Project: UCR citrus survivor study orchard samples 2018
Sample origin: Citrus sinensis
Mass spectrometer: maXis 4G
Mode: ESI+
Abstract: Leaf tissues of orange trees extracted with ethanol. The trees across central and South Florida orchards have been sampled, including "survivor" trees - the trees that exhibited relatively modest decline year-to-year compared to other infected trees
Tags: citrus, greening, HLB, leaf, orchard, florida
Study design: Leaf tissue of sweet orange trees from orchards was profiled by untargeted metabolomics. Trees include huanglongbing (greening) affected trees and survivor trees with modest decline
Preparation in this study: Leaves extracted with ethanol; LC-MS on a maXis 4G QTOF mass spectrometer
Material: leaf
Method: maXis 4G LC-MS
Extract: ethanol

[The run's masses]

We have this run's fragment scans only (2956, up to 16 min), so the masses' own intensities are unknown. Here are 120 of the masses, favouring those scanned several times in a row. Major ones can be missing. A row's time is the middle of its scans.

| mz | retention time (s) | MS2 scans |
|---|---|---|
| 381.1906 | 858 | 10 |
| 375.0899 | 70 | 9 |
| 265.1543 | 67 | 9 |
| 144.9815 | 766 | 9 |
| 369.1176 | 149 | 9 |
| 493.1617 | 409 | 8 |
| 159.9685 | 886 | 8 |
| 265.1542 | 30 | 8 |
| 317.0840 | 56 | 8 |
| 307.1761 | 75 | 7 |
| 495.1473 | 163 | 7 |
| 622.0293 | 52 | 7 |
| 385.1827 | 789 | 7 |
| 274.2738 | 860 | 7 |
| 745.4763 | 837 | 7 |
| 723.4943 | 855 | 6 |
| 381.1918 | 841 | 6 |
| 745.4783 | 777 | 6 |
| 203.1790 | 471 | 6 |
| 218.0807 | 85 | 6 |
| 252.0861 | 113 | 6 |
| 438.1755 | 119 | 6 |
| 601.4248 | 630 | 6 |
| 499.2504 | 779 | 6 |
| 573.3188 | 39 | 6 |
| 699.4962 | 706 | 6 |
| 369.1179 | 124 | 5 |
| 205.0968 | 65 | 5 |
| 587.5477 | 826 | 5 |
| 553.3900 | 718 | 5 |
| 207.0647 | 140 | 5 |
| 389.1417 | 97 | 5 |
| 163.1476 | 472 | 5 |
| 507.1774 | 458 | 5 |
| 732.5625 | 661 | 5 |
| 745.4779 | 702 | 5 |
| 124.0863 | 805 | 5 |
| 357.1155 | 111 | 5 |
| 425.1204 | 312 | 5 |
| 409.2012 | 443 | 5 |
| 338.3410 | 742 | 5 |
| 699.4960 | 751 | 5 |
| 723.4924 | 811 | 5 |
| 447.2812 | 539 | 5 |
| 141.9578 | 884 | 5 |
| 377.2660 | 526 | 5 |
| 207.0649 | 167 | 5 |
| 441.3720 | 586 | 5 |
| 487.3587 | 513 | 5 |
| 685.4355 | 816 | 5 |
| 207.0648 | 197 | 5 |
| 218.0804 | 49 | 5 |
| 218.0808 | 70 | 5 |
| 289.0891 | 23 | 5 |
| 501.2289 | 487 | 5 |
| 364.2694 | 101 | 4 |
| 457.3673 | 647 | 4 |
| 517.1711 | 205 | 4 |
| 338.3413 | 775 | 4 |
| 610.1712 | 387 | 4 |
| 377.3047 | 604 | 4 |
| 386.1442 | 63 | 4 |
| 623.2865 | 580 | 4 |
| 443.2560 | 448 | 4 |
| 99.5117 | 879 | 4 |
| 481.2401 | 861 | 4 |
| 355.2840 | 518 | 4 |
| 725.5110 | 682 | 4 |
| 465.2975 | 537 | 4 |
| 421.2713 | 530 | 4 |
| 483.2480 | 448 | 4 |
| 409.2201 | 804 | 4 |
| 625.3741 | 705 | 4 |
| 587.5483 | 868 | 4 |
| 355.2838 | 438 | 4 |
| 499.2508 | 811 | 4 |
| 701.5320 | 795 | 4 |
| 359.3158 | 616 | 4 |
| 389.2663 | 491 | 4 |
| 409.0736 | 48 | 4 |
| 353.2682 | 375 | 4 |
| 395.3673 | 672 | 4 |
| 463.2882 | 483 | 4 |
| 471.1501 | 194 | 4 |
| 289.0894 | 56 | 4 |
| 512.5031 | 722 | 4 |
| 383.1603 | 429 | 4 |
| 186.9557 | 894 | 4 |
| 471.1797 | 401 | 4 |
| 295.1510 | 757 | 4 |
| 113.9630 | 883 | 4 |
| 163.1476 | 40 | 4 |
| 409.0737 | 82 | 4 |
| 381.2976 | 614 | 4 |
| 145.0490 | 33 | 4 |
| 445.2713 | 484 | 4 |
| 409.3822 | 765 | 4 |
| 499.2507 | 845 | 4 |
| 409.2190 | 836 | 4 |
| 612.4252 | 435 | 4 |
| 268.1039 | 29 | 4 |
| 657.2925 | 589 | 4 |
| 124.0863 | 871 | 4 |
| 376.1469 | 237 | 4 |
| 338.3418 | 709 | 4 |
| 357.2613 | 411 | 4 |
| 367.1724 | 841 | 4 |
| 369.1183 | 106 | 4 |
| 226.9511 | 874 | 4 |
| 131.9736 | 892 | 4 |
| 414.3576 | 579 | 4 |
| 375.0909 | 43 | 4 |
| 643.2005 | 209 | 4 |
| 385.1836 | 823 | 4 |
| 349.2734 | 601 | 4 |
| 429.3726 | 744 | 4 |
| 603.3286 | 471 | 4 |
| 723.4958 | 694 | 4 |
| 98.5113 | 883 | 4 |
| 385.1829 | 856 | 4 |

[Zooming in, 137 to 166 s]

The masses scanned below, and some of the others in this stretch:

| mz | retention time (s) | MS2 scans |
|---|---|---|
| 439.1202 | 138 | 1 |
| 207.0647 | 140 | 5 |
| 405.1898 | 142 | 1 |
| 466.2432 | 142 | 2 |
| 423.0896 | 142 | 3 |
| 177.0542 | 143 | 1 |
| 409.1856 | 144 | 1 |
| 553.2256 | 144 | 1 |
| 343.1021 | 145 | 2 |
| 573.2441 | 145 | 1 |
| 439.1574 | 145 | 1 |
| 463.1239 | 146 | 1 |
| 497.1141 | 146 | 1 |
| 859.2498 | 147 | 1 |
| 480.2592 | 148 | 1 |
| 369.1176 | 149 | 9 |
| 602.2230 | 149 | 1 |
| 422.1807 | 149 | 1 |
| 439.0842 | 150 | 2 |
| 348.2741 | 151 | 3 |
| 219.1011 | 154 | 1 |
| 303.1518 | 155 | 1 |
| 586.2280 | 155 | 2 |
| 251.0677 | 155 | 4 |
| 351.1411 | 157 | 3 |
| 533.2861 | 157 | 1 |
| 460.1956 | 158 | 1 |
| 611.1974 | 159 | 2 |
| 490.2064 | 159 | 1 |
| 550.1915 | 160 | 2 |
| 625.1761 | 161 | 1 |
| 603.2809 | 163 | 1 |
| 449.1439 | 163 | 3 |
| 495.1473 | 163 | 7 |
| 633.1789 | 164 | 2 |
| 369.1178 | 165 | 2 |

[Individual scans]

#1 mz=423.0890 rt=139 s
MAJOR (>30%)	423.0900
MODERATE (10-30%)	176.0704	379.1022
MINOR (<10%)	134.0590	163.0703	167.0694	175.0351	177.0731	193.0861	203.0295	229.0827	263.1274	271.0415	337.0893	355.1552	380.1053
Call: Ion C17H20NaO11+, likely [M+Na]+ of C17H20O11; structure open.

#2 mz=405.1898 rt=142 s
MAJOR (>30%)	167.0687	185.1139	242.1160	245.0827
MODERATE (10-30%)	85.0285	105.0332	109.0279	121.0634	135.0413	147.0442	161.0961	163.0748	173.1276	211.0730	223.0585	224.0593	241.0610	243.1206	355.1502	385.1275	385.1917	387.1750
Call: The ion is C22H29O7+. This scan alone may not settle the call.

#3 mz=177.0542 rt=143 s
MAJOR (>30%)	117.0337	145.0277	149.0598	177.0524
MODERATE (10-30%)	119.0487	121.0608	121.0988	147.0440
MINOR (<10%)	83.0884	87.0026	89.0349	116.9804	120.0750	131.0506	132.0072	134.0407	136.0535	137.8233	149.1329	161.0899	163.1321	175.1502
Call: Precursor loses CO to 149.0598, CH2O to 147.0440, CH4O to 145.0277, C2H4O2 to 117.0337. Tentative formulas, best first: C10H9O3+, score 0.92. Under C10H9O3+: fragment formulas: 149.0598 C9H9O2+, 147.0440 C9H7O2+, 145.0277 C9H5O2+, 119.0487 C8H7O+, 117.0337 C8H5O+. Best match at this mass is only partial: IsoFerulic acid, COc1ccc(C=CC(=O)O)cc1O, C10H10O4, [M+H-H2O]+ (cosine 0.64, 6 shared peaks).

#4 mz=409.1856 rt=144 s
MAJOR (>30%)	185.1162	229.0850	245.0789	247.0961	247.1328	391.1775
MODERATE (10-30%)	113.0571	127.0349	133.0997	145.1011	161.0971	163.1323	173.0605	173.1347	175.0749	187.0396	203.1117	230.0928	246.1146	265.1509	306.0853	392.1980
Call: Precursor loses C6H10O5 to 247.1328. Small ions: 163.1323 C8H19O3+, 145.1011 C11H13+.

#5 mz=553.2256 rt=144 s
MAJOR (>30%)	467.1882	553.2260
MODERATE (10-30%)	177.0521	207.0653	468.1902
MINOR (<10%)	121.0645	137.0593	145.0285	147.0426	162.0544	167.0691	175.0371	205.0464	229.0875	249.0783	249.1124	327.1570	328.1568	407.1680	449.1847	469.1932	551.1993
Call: The ion is C25H38NaO12+. This scan alone may not settle the call. Confidence 0.90.
Assigned peaks: 121.0645 C8H9O+; 137.0593 C8H9O2+; 145.0285 C9H5O2+; 147.0426 C9H7O2+; 167.0691 C9H11O3+; 177.0521 C8H10NaO3+; 205.0464 C9H10NaO4+; 207.0653 C11H11O4+; 249.1124 C14H17O4+; 327.1570 C18H24NaO4+; 553.2260 precursor

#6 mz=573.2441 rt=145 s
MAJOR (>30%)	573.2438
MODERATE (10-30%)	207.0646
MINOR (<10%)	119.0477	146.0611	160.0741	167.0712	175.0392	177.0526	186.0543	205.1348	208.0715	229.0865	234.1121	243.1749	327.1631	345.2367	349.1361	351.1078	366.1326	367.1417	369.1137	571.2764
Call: Best ion formula, uncertain: C29H37N2O10+. This scan alone may not settle the call. Confidence 0.73.
Assigned peaks: 175.0392 C10H7O3+; 186.0543 C11H8NO2+; 207.0646 C11H11O4+; 208.0715 C11H12O4+•; 229.0865 C17H11N+•; 234.1121 C13H16NO3+; 243.1749 C17H23O+; 327.1631 C13H27O9+; 351.1078 C17H19O8+; 366.1326 C21H20NO5+; 573.2438 precursor

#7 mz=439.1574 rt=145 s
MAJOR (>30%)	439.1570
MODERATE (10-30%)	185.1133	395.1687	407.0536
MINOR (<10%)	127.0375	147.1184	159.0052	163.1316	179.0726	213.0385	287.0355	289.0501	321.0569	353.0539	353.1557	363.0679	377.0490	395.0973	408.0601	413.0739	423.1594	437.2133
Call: The ion is C19H28NaO10+. This scan alone may not settle the call. Confidence 0.92.
Assigned peaks: 127.0375 C6H7O3+; 159.0052 C7H4NaO3+; 163.1316 C8H19O3+; 185.1133 C8H18NaO3+; 213.0385 C9H9O6+; 287.0355 C9H12NaO9+ (loss of C10H16O); 321.0569 C13H14NaO8+ (loss of C6H14O2); 353.1557 C16H26NaO7+ (loss of C3H2O3); 395.1687 C18H28NaO8+ (loss of CO2); 439.1570 precursor

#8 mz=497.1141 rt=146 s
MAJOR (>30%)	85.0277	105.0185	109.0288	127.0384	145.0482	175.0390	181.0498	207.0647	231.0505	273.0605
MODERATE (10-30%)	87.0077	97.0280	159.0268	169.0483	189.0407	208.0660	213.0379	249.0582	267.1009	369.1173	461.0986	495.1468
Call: Best ion formula, uncertain: C18H25O16+. This scan alone may not settle the call. Confidence 0.74.
Assigned peaks: 85.0277 C4H5O2+; 87.0077 C3H3O3+; 97.0280 C5H5O2+; 105.0185 C3H5O4+; 109.0288 C6H5O2+; 127.0384 C6H7O3+; 145.0482 C6H9O4+; 169.0483 C8H9O4+; 175.0390 C10H7O3+; 181.0498 C9H9O4+; 207.0647 C11H11O4+; 213.0379 C9H9O6+; 231.0505 C9H11O7+; 249.0582 C9H13O8+; 273.0605 C11H13O8+

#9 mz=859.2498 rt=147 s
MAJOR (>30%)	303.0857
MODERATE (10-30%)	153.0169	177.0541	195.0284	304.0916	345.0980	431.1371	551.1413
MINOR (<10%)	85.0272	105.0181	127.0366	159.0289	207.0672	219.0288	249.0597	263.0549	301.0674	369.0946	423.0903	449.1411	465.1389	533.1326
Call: Ion C37H47O23+, likely [M+H]+ of C37H46O23; structure open. Confidence 0.90.
Assigned peaks: 85.0272 C4H5O2+; 105.0181 C3H5O4+; 153.0169 C7H5O4+; 159.0289 C6H7O5+; 177.0541 C10H9O3+; 195.0284 C9H7O5+; 219.0288 C11H7O5+; 249.0597 C9H13O8+; 263.0549 C13H11O6+; 303.0857 C16H15O6+; 369.0946 C20H17O7+; 423.0903 C19H19O11+; 431.1371 C15H27O14+; 449.1411 C22H25O10+; 465.1389 C22H25O11+; 533.1326 C18H29O18+; 551.1413 C18H31O19+

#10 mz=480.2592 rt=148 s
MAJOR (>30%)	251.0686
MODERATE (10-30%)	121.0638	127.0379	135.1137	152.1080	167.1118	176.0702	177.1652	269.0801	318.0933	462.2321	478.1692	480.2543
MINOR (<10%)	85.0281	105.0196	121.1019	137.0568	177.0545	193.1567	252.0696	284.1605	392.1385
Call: Ion C25H38NO8+, likely [M+H]+ of C25H37NO8; structure open. This scan alone may not settle the call. Confidence 0.85.
Assigned peaks: 85.0281 C4H5O2+; 121.0638 C8H9O+; 127.0379 C6H7O3+; 176.0702 C10H10NO2+; 177.0545 C10H9O3+; 251.0686 C16H11O3+; 480.2543 precursor

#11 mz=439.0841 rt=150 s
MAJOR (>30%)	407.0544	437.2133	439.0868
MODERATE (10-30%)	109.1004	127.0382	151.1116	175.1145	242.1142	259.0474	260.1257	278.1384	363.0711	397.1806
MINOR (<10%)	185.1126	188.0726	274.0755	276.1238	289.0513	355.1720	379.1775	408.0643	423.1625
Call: Small ions: 151.1116 C10H15O+, 109.1004 C8H13+.

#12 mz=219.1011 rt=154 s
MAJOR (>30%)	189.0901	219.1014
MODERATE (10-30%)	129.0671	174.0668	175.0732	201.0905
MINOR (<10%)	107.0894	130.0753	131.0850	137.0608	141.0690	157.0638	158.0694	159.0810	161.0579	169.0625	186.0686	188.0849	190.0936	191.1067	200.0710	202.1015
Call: Ion C13H15O3+, likely [M+H-H2O]+ of C13H16O4; structure open. This scan alone may not settle the call. Confidence 0.82.
Assigned peaks: 131.0850 C10H11+ (loss of C3H4O3); 141.0690 C11H9+ (loss of C2H6O3); 157.0638 C11H9O+ (loss of C2H6O2); 174.0668 C11H10O2+•; 189.0901 C12H13O2+ (loss of CH2O); 191.1067 C12H15O2+ (loss of CO); 201.0905 C13H13O2+ (loss of H2O); 219.1014 precursor
Candidates for C13H16O4 [M+H-H2O]+, with the chance of each: COc1cc(C2OCC3COCC32)ccc1O, p=36%; COc1cc(C23COCC2COC3)ccc1O, p=13%; not listed, p=51%

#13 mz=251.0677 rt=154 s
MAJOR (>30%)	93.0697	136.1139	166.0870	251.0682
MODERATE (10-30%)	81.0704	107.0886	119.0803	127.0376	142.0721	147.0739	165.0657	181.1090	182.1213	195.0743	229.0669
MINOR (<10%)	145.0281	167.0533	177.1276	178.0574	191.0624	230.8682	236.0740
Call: Small ions: 119.0803 C4H11N2O2+, 93.0697 C7H9+, 81.0704 C6H9+.

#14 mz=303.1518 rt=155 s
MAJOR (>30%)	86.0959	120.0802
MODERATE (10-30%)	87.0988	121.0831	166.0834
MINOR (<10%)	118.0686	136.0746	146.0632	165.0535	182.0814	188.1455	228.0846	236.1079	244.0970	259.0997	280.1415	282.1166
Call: Small ions: 120.0802 C8H10N+, 86.0959 C5H12N+. Often a marker: 120.0802 (phenylalanine immonium), 86.0959 (leucine or isoleucine immonium); isomers are possible. Tentative formulas, best first: C17H23N2OS+, score 0.33.

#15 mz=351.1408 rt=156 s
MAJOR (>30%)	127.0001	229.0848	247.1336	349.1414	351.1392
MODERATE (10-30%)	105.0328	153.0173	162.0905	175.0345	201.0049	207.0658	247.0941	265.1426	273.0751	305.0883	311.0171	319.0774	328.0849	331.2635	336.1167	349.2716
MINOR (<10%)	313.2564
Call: Best ion formula, uncertain: C16H24NaO7+. This scan alone may not settle the call.

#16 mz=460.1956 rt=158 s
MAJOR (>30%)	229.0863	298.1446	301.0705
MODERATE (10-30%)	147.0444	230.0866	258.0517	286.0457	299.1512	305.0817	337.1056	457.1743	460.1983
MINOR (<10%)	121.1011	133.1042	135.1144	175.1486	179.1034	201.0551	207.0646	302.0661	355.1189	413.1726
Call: Ion C24H30NO8+, likely [M+H]+ of C24H29NO8; structure open. This scan alone may not settle the call. Confidence 0.91.
Assigned peaks: 121.1011 C9H13+; 147.0444 C9H7O2+; 201.0551 C12H9O3+; 207.0646 C11H11O4+; 229.0863 C14H13O3+; 230.0866 C6H16NO8+; 258.0517 C14H10O5+•; 286.0457 C15H10O6+•; 299.1512 C18H21NO3+•; 301.0705 C16H13O6+ (loss of C8H17NO2); 302.0661 C15H12NO6+ (loss of C9H18O2); 460.1983 precursor
Candidates for C24H29NO8 [M+H]+, with the chance of each: CN(CCc1ccc(OC2OC(CO)C(O)C(O)C2O)cc1)C(=O)C=Cc1ccc(O)cc1 (in silico), p=17%; not listed, p=83%

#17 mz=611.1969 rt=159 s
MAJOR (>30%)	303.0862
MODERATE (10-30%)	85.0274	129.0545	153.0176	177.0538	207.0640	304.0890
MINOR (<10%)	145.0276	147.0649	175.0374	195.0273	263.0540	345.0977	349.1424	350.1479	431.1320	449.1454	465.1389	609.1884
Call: Hesperidin, COc1ccc(C2CC(=O)c3c(O)cc(OC4OC(COC5OC(C)C(O)C(O)C5O)C(O)C(O)C4O)cc3O2)cc1O or a close isomer (C28H34O15, [M+H]+). Confidence 0.97. Likely class: Flavonoids.
Assigned peaks: 85.0274 C4H5O2+; 129.0545 C6H9O3+; 145.0276 C9H5O2+; 147.0649 C6H11O4+; 153.0176 C7H5O4+; 175.0374 C10H7O3+; 177.0538 C10H9O3+; 195.0273 C9H7O5+; 207.0640 C11H11O4+; 263.0540 C13H11O6+; 303.0862 C16H15O6+; 345.0977 C18H17O7+; 349.1424 C22H21O4+; 431.1320 C22H23O9+ (loss of C6H12O6); 449.1454 C22H25O10+ (loss of C6H10O5); 465.1389 C22H25O11+ (loss of C6H10O4)
Candidates for C28H34O15 [M+H]+, with the chance of each: Hesperidin, COc1ccc(C2CC(=O)c3c(O)cc(OC4OC(COC5OC(C)C(O)C(O)C5O)C(O)C(O)C4O)cc3O2)cc1O, p=32%; Neohesperidin, COc1ccc(C2CC(=O)c3c(O)cc(OC4OC(CO)C(O)C(O)C4OC4OC(C)C(O)C(O)C4O)cc3O2)cc1O, p=4%; Clematin, COc1cc(C2CC(=O)c3c(O)cc(OC4OC(COC5OC(C)C(O)C(O)C5O)C(O)C(O)C4O)cc3O2)ccc1O, p=4%; not listed, p=60%

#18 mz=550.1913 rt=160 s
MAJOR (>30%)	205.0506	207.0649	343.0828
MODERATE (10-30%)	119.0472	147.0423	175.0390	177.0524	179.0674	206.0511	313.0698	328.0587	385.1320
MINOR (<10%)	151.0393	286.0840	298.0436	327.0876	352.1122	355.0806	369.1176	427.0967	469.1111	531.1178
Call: Ion C26H32NO12+, likely [M+H]+ of C26H31NO12; structure open. This scan alone may not settle the call. Confidence 0.88.
Assigned peaks: 151.0393 C8H7O3+; 175.0390 C10H7O3+; 207.0649 C11H11O4+; 286.0840 C19H12NO2+; 313.0698 C17H13O6+; 355.0806 C19H15O7+ (loss of C7H17NO5); 369.1176 C17H21O9+ (loss of C9H11NO3); 385.1320 C14H25O12+ (loss of C12H7N); 469.1111 C24H21O10+
Candidates for C26H31NO12 [M+H]+, with the chance of each: COc1cc(C(O)C(CO)Oc2c(OC)cc(C=CC(=O)NC(CCC(=O)O)C(=O)O)cc2OC)ccc1O (in silico), p=13%; not listed, p=87%

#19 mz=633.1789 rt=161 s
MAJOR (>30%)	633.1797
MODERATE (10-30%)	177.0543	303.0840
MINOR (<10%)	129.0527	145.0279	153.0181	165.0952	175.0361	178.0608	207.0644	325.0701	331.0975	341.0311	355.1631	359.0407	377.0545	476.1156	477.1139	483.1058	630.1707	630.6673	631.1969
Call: Elutes with scan 17, and the two masses fit one molecule, C28H34O15, as [M+H]+ there and [M+Na]+ here. So this ion is probably C28H34NaO15+.
Assigned peaks: 129.0527 C4H10NaO3+; 145.0279 C9H5O2+; 153.0181 C7H5O4+; 175.0361 C8H8NaO3+; 177.0543 C10H9O3+; 178.0608 C10H10O3+•; 207.0644 C11H11O4+; 325.0701 C18H13O6+; 331.0975 C12H20NaO9+; 341.0311 C8H14NaO13+; 476.1156 C19H24O14+•; 477.1139 C26H21O9+; 633.1797 precursor
Candidates for C28H34O15 [M+Na]+, with the chance of each: COc1cc(C2CC(=O)c3c(O)cc(OC4OC(CO)C(O)C(O)C4OC4OC(C)C(O)C(O)C4O)cc3O2)ccc1O, p=7%; COc1ccc(C=CC(=O)c2c(O)cc(OC3OC(CO)C(O)C(O)C3OC3OC(C)C(O)C(O)C3O)cc2O)cc1O, p=7%; Neohesperidin, COc1ccc(C2CC(=O)c3c(O)cc(OC4OC(CO)C(O)C(O)C4OC4OC(C)C(O)C(O)C4O)cc3O2)cc1O, p=6%; Hesperidin, COc1ccc(C2CC(=O)c3c(O)cc(OC4OC(COC5OC(C)C(O)C(O)C5O)C(O)C(O)C4O)cc3O2)cc1O, p=6%; not listed, p=74%

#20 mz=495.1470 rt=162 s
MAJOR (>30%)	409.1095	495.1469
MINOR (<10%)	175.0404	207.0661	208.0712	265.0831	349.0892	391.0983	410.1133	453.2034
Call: Tentatively COc1cc(C=CC(=O)OCC2OC(OC(C)(C)C(=O)O)C(O)C(O)C2O)cc(OC)c1O or a related isomer (C21H28O12, [M+Na]+). Confidence 0.70.
Assigned peaks: 265.0831 C15H14NaO3+; 349.0892 C15H18NaO8+ (loss of C6H10O4); 391.0983 C17H20NaO9+ (loss of C4H8O3); 495.1469 precursor

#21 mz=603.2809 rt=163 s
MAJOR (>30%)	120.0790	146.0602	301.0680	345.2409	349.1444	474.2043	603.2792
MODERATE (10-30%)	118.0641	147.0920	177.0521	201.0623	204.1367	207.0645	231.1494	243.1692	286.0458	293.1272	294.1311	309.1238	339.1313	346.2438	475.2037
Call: Ion C33H39N4O7+, likely [M+H]+ of C33H38N4O7; structure open. Confidence 0.80.
Assigned peaks: 118.0641 C8H8N+; 146.0602 C9H8NO+; 147.0920 C9H11N2+; 177.0521 C8H7N3O2+•; 204.1367 C13H18NO+; 231.1494 C14H19N2O+; 243.1692 C12H23N2O3+; 286.0458 C13H8N3O5+; 293.1272 C18H17N2O2+; 309.1238 C18H17N2O3+; 339.1313 C19H19N2O4+; 345.2409 C22H33O3+; 474.2043 C32H28NO3+; 603.2792 precursor

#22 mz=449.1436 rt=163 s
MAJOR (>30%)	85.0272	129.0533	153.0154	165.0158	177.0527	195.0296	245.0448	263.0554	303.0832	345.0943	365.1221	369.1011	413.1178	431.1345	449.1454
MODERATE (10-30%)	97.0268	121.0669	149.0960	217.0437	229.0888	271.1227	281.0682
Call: Ion C22H25O10+, likely [M+H]+ of C22H24O10; structure open.

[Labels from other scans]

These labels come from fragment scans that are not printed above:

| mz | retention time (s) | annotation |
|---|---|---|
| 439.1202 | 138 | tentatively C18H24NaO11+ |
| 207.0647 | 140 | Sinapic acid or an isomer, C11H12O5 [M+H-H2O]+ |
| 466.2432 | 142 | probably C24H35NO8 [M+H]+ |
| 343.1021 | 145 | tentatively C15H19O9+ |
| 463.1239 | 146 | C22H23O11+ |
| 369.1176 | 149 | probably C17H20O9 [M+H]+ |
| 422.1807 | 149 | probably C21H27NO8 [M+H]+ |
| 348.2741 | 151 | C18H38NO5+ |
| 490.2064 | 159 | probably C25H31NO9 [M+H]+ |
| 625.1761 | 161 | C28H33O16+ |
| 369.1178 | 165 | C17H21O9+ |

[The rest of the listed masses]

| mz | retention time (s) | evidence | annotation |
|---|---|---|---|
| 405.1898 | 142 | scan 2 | probably C22H29O7+ |
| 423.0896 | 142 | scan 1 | probably C17H20O11 [M+Na]+ |
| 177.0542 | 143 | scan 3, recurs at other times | unlabelled (perhaps background, or a peak's tail) |
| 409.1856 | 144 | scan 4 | unlabelled |
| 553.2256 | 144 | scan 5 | probably C25H38NaO12+ |
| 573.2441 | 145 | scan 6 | tentatively C29H37N2O10+ |
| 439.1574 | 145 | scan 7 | probably C19H28NaO10+ |
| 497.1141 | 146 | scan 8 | tentatively C18H25O16+ |
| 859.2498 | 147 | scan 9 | probably C37H46O23 [M+H]+ |
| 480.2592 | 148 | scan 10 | probably C25H37NO8 [M+H]+ |
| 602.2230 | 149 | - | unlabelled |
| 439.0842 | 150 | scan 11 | unlabelled |
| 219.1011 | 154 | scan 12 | probably C13H16O4 [M+H-H2O]+ |
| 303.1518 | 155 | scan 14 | unlabelled |
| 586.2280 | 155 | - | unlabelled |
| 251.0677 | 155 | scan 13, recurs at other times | unlabelled (perhaps background, or a peak's tail) |
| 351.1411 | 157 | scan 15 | tentatively C16H24NaO7+ |
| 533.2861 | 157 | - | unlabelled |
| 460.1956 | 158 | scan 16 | probably C24H29NO8 [M+H]+ |
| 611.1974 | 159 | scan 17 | Hesperidin or an isomer, C28H34O15 [M+H]+ |
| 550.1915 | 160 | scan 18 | probably C26H31NO12 [M+H]+ |
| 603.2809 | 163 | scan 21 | probably C33H38N4O7 [M+H]+ |
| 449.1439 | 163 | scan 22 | probably C22H24O10 [M+H]+ |
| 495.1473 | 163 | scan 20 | tentatively COc1cc(C=CC(=O)OCC2OC(OC(C)(C)C(=O)O)C(O)C(O)C2O)cc(OC)c1O or an isomer, C21H28O12 [M+Na]+ |
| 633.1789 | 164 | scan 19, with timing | probably [M+Na]+ of the molecule that gives 611.1974 (Hesperidin or an isomer) |

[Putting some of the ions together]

- At 159 s, 2 masses probably come from one molecule, Hesperidin or an isomer (C28H34O15): 611.1974 [M+H]+ and 633.1789 [M+Na]+.